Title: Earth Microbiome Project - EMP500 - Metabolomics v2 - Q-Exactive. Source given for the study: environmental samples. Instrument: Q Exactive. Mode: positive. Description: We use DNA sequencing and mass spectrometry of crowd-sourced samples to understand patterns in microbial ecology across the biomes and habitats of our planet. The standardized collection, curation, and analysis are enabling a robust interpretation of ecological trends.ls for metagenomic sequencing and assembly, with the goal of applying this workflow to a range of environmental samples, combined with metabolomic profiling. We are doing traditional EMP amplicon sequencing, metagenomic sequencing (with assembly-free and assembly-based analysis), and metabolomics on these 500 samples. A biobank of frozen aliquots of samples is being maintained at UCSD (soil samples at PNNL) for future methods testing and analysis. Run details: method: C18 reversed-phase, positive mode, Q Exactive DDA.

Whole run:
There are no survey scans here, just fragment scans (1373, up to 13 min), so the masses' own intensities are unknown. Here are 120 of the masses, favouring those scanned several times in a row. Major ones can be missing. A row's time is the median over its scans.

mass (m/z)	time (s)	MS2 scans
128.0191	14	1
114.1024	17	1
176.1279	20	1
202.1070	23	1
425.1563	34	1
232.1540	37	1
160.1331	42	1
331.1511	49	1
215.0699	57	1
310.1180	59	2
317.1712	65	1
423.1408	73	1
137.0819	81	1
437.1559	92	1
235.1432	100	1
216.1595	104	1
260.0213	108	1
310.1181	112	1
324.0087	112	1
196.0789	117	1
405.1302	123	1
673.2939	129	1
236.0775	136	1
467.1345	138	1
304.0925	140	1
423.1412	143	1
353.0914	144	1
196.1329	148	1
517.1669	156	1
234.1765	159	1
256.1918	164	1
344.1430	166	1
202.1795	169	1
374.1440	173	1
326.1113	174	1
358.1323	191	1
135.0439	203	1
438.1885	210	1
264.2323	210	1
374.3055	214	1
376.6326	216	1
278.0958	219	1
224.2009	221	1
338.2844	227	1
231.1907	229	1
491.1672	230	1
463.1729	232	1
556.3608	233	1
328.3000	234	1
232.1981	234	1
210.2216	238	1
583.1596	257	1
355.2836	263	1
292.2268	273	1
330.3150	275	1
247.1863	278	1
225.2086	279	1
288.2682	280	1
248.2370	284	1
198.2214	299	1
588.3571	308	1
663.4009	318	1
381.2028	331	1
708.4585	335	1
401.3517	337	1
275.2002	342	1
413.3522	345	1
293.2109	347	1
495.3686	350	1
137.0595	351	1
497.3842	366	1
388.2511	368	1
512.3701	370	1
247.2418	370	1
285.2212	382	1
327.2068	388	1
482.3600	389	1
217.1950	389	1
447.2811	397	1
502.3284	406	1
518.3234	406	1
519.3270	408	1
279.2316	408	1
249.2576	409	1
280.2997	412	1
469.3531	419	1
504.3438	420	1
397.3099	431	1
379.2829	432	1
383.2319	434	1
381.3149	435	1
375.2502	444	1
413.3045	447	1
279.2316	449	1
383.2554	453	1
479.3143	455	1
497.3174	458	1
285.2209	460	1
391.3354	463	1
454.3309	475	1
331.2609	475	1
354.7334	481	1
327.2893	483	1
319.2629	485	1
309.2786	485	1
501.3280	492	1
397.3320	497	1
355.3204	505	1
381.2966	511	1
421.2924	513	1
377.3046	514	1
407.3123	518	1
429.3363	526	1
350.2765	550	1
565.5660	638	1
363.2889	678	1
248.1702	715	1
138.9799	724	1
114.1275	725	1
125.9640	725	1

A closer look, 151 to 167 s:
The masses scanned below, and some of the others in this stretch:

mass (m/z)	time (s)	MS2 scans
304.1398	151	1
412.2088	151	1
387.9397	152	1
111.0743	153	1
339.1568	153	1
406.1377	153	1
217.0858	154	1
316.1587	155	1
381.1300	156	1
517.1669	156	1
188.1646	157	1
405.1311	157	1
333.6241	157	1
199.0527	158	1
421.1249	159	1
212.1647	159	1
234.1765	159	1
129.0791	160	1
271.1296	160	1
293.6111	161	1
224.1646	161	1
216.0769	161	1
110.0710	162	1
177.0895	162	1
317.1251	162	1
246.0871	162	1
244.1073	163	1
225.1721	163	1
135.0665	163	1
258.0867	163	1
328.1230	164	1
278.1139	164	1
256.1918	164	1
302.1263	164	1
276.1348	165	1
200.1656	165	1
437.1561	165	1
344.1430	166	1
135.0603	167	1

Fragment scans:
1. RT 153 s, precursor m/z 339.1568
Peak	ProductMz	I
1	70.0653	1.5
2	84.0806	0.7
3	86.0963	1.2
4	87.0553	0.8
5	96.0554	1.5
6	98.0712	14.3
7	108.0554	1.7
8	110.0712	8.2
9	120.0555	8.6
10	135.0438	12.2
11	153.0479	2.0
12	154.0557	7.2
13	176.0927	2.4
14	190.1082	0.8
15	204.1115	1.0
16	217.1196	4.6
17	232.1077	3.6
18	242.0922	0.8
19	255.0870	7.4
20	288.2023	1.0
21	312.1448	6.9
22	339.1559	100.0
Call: Precursor loses HCN to 312.1448. By mass alone: 120.0555 C6H6N3+, 110.0712 C5H8N3+, 108.0554 C5H6N3+, 98.0712 C4H8N3+, 96.0554 C4H6N3+, 87.0553 C3H7N2O+, 86.0963 C5H12N+, 84.0806 C5H10N+, 70.0653 C4H8N+. Often a marker: 110.0712 (histidine immonium); isomers are possible. No confident formula. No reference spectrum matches.

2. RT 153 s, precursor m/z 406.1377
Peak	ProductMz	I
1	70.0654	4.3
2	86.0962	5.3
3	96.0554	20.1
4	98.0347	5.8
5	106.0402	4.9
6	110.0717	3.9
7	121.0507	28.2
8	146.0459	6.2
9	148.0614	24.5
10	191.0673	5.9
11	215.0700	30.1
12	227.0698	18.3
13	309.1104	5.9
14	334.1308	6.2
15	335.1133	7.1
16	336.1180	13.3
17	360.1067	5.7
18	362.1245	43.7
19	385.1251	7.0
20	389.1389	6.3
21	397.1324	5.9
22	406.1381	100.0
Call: Formula only (level 4): C15H16FN9O4, [M+H]+.
Assigned peaks: 70.0654: C4H8N+; 86.0962: C5H12N+; 96.0554: C4H6N3+; 98.0347: C3H4N3O+; 121.0507: C5H5N4+; 146.0459: C6H4N5+; 148.0614: C6H6N5+; 191.0673: C7H7N6O+; 309.1104: C12H14FN6O3+ (C3H3N3O lost); 335.1133: C13H14FN7O3+•; 362.1245: C14H15FN8O3+•; 406.1381: C15H17FN9O4+ precursor

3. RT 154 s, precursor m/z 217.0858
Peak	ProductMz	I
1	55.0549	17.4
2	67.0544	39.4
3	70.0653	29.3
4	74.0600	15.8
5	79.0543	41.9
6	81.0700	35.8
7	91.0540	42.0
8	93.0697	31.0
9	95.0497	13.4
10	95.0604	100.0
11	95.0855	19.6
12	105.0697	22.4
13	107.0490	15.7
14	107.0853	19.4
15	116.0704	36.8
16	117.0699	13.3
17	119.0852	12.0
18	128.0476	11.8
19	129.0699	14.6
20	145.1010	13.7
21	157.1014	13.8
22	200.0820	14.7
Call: By mass alone: 157.1014 C12H13+, 145.1010 C11H13+, 129.0699 C10H9+, 119.0852 C9H11+, 117.0699 C9H9+, 107.0853 C8H11+, 107.0490 C7H7O+, 105.0697 C8H9+, 95.0855 C7H11+, 95.0604 C5H7N2+, 93.0697 C7H9+, 91.0540 C7H7+, 81.0700 C6H9+, 79.0543 C6H7+, 74.0600 C3H8NO+, 70.0653 C4H8N+, 67.0544 C5H7+. Often a marker: 91.0540 (benzyl or tropylium), 70.0653 (proline immonium); isomers are possible. No confident formula. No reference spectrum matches.

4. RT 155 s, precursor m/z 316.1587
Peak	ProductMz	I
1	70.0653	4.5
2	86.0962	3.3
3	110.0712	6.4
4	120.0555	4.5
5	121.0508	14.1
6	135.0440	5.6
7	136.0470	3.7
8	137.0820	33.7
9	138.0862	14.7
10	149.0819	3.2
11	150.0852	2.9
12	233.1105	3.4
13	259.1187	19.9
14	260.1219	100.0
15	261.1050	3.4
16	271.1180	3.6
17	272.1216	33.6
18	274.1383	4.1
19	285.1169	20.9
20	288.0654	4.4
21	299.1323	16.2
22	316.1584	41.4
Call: Ion formula probably C16H22N5S+.
Assigned peaks: 70.0653: C4H8N+; 110.0712: C5H8N3+; 120.0555: C6H6N3+; 121.0508: C5H5N4+; 137.0820: C6H9N4+; 260.1219: C14H18N3S+ (C2H4N2 lost); 272.1216: C15H18N3S+ (CH4N2 lost); 285.1169: C15H17N4S+ (CH5N lost); 299.1323: C16H19N4S+ (NH3 lost); 316.1584: C16H22N5S+ precursor

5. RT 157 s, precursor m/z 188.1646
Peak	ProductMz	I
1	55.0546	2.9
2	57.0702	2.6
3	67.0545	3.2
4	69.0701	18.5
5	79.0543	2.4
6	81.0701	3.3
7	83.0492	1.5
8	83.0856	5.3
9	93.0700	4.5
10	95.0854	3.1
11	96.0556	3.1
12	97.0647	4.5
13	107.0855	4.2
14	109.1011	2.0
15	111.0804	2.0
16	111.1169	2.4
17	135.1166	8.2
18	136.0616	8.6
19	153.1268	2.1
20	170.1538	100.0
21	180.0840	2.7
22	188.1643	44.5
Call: Composition C10H22NO2+; not identified further.
Assigned peaks: 69.0701: C5H9+; 83.0856: C6H11+; 93.0700: C7H9+; 97.0647: C6H9O+; 107.0855: C8H11+; 135.1166: C10H15+ (2 H2O + NH3 lost); 170.1538: C10H20NO+ (H2O lost); 188.1643: C10H22NO2+ precursor

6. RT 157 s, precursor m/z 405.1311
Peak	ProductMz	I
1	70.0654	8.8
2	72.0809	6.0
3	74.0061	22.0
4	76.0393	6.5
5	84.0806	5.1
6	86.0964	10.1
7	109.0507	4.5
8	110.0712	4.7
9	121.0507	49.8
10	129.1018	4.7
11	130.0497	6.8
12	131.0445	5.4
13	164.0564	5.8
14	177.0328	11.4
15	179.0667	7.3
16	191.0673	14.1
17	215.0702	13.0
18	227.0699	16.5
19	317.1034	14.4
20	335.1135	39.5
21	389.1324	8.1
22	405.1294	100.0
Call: By mass alone: 164.0564 C6H6N5O+, 130.0497 C5H8NO3+, 129.1018 C6H13N2O+, 121.0507 C5H5N4+, 110.0712 C5H8N3+, 109.0507 C4H5N4+, 86.0964 C5H12N+, 84.0806 C5H10N+, 76.0393 C2H6NO2+, 72.0809 C4H10N+, 70.0654 C4H8N+. Often a marker: 86.0964 (leucine or isoleucine immonium), 70.0654 (proline immonium); isomers are possible. No confident formula. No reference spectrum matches.

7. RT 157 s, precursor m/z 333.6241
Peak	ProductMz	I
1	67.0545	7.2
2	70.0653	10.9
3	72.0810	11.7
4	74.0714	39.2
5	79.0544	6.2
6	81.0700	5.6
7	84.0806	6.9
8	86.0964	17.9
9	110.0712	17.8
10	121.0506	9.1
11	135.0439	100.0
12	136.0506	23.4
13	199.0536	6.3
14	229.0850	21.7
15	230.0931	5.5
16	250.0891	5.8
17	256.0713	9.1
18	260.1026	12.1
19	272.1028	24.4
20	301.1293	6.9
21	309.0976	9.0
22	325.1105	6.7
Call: By mass alone: 121.0506 C5H5N4+, 110.0712 C5H8N3+, 86.0964 C5H12N+, 84.0806 C5H10N+, 81.0700 C6H9+, 79.0544 C6H7+, 74.0714 C2H8N3+, 72.0810 C4H10N+, 70.0653 C4H8N+, 67.0545 C5H7+. Often a marker: 110.0712 (histidine immonium), 86.0964 (leucine or isoleucine immonium); isomers are possible. No confident formula. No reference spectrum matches.

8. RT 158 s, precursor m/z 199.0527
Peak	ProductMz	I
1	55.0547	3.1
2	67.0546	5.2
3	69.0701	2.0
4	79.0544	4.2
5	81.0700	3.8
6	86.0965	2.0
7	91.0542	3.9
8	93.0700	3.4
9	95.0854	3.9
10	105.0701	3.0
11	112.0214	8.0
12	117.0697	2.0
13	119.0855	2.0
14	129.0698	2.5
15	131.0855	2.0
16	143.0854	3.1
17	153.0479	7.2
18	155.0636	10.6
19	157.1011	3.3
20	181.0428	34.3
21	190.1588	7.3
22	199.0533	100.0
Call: Precursor loses H2O to 181.0428, CO2 to 155.0636, CH2O2 to 153.0479. By mass alone: 131.0855 C10H11+, 119.0855 C9H11+, 117.0697 C9H9+, 105.0701 C8H9+, 95.0854 C7H11+, 93.0700 C7H9+, 91.0542 C7H7+, 81.0700 C6H9+, 79.0544 C6H7+, 69.0701 C5H9+, 67.0546 C5H7+. No confident formula. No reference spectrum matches.

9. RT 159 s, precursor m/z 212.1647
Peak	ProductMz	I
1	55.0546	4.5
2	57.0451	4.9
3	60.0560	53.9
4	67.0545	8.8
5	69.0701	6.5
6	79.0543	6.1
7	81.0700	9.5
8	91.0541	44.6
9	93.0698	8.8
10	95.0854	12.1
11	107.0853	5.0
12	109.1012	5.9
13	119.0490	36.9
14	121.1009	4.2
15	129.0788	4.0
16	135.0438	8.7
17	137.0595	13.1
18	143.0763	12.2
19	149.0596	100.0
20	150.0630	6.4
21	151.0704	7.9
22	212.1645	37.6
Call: By mass alone: 109.1012 C8H13+, 95.0854 C7H11+, 93.0698 C7H9+, 81.0700 C6H9+, 79.0543 C6H7+, 69.0701 C5H9+, 67.0545 C5H7+. No confident formula. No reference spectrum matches.

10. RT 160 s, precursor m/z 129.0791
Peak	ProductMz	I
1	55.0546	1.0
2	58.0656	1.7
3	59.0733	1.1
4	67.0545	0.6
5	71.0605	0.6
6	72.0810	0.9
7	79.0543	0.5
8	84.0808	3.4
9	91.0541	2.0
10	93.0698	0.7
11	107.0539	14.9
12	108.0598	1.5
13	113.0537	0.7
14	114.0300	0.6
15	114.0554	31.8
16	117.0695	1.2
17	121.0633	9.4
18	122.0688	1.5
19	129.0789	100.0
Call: By mass alone: 84.0808 C5H10N+. No confident formula. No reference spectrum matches.

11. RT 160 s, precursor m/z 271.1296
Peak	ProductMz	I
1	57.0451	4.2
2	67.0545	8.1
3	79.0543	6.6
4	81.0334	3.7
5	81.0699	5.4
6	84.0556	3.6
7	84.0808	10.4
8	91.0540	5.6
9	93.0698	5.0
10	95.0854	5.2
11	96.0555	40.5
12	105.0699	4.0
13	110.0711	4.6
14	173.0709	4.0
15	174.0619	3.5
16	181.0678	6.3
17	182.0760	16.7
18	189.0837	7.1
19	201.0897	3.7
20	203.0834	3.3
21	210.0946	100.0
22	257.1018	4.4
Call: By mass alone: 96.0555 C4H6N3+, 95.0854 C7H11+, 91.0540 C7H7+, 84.0808 C5H10N+, 81.0699 C6H9+, 79.0543 C6H7+, 67.0545 C5H7+. No confident formula. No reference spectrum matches.

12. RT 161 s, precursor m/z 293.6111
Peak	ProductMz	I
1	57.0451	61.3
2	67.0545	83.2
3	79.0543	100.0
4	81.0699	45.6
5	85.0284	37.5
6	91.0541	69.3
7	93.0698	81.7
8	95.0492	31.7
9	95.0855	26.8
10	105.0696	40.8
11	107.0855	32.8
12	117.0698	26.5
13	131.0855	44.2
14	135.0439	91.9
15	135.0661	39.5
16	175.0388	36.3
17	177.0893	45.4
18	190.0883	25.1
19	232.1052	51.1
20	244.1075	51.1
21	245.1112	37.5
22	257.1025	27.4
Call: By mass alone: 93.0698 C7H9+, 91.0541 C7H7+, 85.0284 C4H5O2+, 81.0699 C6H9+, 79.0543 C6H7+, 67.0545 C5H7+, 57.0451 C2H5N2+. Often a marker: 91.0541 (benzyl or tropylium); isomers are possible. No confident formula. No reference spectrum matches.

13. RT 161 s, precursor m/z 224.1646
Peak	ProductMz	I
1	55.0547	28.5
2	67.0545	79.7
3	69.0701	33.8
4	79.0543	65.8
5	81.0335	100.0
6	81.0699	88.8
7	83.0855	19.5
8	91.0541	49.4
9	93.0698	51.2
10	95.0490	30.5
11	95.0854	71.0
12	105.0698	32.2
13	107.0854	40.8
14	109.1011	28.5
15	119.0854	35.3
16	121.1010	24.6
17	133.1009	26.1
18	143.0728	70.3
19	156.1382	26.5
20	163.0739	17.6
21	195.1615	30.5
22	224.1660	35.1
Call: Ion formula probably C13H22NO2+.
Assigned peaks: 55.0547: C4H7+; 67.0545: C5H7+; 69.0701: C5H9+; 79.0543: C6H7+; 81.0335: C5H5O+; 81.0699: C6H9+; 83.0855: C6H11+; 91.0541: C7H7+; 93.0698: C7H9+; 95.0490: C6H7O+; 95.0854: C7H11+; 105.0698: C8H9+; 107.0854: C8H11+; 109.1011: C8H13+; 119.0854: C9H11+; 133.1009: C10H13+ (C3H9NO2 lost); 156.1382: C9H18NO+ (C4H4O lost); 224.1660: C13H22NO2+ precursor

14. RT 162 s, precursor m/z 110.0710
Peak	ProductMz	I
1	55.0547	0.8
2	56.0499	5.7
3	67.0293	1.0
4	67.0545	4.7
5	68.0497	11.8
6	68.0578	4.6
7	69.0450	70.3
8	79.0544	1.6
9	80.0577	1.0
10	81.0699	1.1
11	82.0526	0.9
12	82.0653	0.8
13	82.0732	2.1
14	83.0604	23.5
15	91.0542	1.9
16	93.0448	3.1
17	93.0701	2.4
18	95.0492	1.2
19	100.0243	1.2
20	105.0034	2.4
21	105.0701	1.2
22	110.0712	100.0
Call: Composition C5H8N3+; not identified further.
Assigned peaks: 56.0499: C3H6N+ (C2H2N2 lost); 68.0497: C4H6N+ (CH2N2 lost); 69.0450: C3H5N2+ (C2H3N lost); 83.0604: C4H7N2+ (HCN lost); 93.0448: C5H5N2+ (NH3 lost); 110.0712: C5H8N3+ precursor

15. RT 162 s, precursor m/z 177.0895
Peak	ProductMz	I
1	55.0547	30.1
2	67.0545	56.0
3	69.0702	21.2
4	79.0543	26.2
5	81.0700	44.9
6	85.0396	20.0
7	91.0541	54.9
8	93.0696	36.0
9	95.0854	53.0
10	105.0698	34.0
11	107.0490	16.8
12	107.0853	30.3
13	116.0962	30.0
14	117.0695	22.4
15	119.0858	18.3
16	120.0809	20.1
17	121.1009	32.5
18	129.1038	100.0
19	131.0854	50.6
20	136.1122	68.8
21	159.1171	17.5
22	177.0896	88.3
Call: Precursor loses C2H4O2 to 117.0695. By mass alone: 131.0854 C10H11+, 120.0809 C8H10N+, 119.0858 C9H11+, 117.0695 C9H9+, 107.0853 C8H11+, 107.0490 C7H7O+, 105.0698 C8H9+, 95.0854 C7H11+, 93.0696 C7H9+, 91.0541 C7H7+, 81.0700 C6H9+, 79.0543 C6H7+, 69.0702 C5H9+, 67.0545 C5H7+. Often a marker: 120.0809 (phenylalanine immonium), 91.0541 (benzyl or tropylium); isomers are possible. No confident formula. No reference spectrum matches.

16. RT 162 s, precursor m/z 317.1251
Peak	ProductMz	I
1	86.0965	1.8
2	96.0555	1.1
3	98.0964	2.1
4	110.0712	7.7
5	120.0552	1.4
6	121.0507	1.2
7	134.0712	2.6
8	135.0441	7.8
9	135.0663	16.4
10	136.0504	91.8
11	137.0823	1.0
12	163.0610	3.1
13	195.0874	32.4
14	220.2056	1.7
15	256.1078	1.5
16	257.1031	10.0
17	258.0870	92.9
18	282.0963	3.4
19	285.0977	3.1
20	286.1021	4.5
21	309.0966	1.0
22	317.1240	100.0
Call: Precursor loses C2H4O2 to 257.1031. By mass alone: 135.0663 C6H7N4+, 110.0712 C5H8N3+. No confident formula. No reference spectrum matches.

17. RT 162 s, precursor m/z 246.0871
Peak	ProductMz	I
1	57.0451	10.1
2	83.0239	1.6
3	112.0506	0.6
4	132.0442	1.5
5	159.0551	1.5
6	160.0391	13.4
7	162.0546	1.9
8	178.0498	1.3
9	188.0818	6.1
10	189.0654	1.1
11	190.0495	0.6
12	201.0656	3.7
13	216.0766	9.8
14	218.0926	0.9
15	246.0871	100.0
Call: Composition C12H12N3O3+; not identified further. Likely class: Carboxylic acids and derivatives.
Assigned peaks: 57.0451: C2H5N2+; 83.0239: C3H3N2O+; 112.0506: C4H6N3O+; 132.0442: C8H6NO+; 159.0551: C9H7N2O+ (C3H5NO2 lost); 160.0391: C9H6NO2+ (C3H6N2O lost); 162.0546: C9H8NO2+ (C3H4N2O lost); 178.0498: C9H8NO3+ (C3H4N2 lost); 188.0818: C10H10N3O+ (C2H2O2 lost); 189.0654: C10H9N2O2+ (C2H3NO lost); 190.0495: C10H8NO3+ (C2H4N2 lost); 201.0656: C11H9N2O2+ (CH3NO lost); 216.0766: C11H10N3O2+ (CH2O lost); 218.0926: C11H12N3O2+ (CO lost); 246.0871: C12H12N3O3+ precursor

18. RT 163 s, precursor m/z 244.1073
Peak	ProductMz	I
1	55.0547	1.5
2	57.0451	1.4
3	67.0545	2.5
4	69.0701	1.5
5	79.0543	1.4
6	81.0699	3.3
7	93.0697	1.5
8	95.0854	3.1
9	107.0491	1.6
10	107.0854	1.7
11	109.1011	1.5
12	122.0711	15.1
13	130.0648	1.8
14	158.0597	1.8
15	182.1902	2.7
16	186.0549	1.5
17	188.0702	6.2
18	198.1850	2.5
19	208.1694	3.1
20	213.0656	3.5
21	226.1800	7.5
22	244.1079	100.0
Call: Precursor loses CH5N to 213.0656. By mass alone: 130.0648 C9H8N+, 122.0711 C6H8N3+, 109.1011 C8H13+, 107.0854 C8H11+, 107.0491 C7H7O+, 95.0854 C7H11+, 93.0697 C7H9+, 81.0699 C6H9+, 79.0543 C6H7+, 69.0701 C5H9+, 67.0545 C5H7+, 57.0451 C2H5N2+. No confident formula. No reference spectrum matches.

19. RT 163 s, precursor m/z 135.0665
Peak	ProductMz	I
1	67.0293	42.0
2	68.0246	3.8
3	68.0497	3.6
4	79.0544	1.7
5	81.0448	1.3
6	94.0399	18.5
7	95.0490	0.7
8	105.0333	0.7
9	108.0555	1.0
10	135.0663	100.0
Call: Composition C6H7N4+; not identified further.
Assigned peaks: 67.0293: C3H3N2+ (C3H4N2 lost); 68.0497: C4H6N+ (C2HN3 lost); 94.0399: C4H4N3+ (C2H3N lost); 135.0663: C6H7N4+ precursor

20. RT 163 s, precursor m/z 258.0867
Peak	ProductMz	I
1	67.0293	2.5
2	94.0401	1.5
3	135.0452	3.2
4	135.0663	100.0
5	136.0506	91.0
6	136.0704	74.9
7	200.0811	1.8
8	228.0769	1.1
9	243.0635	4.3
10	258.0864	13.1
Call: [M+H]+ of C8H12ClN7O; best candidate, uncertain: n,n-dimethylamiloride, CN(C)c1nc(N)c(C(=O)NC(=N)N)nc1Cl.
Structure candidates for C8H12ClN7O [M+H]+, most likely first: n,n-dimethylamiloride, CN(C)c1nc(N)c(C(=O)NC(=N)N)nc1Cl, p=0.56; something else, p=0.44
Assigned peaks: 135.0663: C6H7N4+; 136.0506: C6H6N3O+; 258.0864: C8H13ClN7O+ precursor

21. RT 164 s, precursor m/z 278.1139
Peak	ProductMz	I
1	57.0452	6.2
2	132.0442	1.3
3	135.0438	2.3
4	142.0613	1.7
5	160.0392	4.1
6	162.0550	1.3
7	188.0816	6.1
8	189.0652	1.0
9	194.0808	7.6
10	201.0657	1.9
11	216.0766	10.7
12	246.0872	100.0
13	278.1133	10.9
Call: Ion C13H16N3O4+, likely [M+H]+ of C13H15N3O4; structure open.
Assigned peaks: 57.0452: C2H5N2+; 160.0392: C9H6NO2+; 188.0816: C10H10N3O+ (C3H6O3 lost); 194.0808: C10H12NO3+ (C3H4N2O lost); 216.0766: C11H10N3O2+ (C2H6O2 lost); 246.0872: C12H12N3O3+ (CH4O lost); 278.1133: C13H16N3O4+ precursor

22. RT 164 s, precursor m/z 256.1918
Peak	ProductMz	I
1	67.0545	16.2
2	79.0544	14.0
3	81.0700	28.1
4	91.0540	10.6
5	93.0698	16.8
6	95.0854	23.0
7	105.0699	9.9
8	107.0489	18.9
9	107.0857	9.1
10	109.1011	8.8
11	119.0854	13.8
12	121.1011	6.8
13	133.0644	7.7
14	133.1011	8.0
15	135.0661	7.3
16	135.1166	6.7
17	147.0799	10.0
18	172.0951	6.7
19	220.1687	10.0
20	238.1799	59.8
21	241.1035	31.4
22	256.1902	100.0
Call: By mass alone: 135.1166 C10H15+, 109.1011 C8H13+, 107.0857 C8H11+, 95.0854 C7H11+, 93.0698 C7H9+, 81.0700 C6H9+, 79.0544 C6H7+, 67.0545 C5H7+. No confident formula. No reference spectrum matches.

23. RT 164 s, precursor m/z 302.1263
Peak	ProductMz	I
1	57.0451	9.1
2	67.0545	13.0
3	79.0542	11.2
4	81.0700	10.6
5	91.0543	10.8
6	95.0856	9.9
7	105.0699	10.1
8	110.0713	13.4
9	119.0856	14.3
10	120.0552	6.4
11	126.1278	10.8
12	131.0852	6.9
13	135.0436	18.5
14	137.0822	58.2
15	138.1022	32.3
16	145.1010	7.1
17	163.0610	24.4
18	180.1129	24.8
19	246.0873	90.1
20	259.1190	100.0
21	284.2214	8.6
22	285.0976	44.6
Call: By mass alone: 145.1010 C11H13+, 138.1022 C7H12N3+, 137.0822 C6H9N4+, 131.0852 C10H11+, 126.1278 C8H16N+, 120.0552 C6H6N3+, 119.0856 C9H11+, 110.0713 C5H8N3+, 105.0699 C8H9+, 95.0856 C7H11+, 91.0543 C7H7+, 81.0700 C6H9+, 79.0542 C6H7+, 67.0545 C5H7+, 57.0451 C2H5N2+. No confident formula. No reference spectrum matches.

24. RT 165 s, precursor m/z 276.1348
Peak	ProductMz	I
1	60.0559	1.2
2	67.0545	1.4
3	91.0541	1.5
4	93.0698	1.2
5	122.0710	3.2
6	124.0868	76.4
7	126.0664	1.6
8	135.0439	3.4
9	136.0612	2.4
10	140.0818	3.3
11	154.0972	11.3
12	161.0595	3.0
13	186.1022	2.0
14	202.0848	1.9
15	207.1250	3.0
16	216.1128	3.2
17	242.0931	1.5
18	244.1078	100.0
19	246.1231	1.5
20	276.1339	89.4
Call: Ion C14H18N3O3+, likely [M+H]+ of C14H17N3O3; structure open.
Assigned peaks: 124.0868: C6H10N3+; 154.0972: C7H12N3O+; 244.1078: C13H14N3O2+ (CH4O lost); 276.1339: C14H18N3O3+ precursor

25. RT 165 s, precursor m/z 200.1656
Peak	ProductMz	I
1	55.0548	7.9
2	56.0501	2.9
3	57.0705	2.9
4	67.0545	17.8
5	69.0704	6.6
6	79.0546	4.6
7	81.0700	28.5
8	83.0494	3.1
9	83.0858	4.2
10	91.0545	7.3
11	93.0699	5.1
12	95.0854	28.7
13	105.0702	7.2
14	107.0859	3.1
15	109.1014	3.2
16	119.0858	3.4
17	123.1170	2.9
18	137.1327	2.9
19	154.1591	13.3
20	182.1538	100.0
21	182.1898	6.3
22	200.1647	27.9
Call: Precursor loses CH2O2 to 154.1591. By mass alone: 154.1591 C10H20N+, 95.0854 C7H11+, 81.0700 C6H9+, 67.0545 C5H7+. No confident formula. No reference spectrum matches.

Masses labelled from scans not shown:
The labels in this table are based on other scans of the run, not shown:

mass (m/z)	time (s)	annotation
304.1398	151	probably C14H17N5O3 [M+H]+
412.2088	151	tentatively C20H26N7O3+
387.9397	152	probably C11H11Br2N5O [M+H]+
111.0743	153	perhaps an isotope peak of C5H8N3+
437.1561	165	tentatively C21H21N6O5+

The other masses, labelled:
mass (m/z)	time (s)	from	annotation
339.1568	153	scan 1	unknown
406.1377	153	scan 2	probably C15H16FN9O4 [M+H]+
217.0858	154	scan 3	unknown
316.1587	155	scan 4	tentatively C16H22N5S+
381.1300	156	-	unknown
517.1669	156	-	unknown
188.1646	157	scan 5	C10H22NO2+
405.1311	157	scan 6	unknown
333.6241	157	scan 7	unknown
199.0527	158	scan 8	unknown
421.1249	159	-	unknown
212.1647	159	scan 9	unknown
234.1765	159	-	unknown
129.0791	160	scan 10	unknown
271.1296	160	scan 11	unknown
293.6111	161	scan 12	unknown
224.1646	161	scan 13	tentatively C13H22NO2+
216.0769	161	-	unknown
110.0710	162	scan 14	C5H8N3+
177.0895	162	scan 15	unknown
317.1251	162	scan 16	unknown
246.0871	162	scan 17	C12H12N3O3+
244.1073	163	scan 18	unknown
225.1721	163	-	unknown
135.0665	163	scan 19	C6H7N4+
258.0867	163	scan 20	tentatively n,n-dimethylamiloride, C8H12ClN7O [M+H]+
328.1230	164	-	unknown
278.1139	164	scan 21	probably C13H15N3O4 [M+H]+
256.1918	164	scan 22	unknown
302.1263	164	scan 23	unknown
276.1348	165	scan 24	probably C14H17N3O3 [M+H]+
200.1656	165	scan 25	unknown
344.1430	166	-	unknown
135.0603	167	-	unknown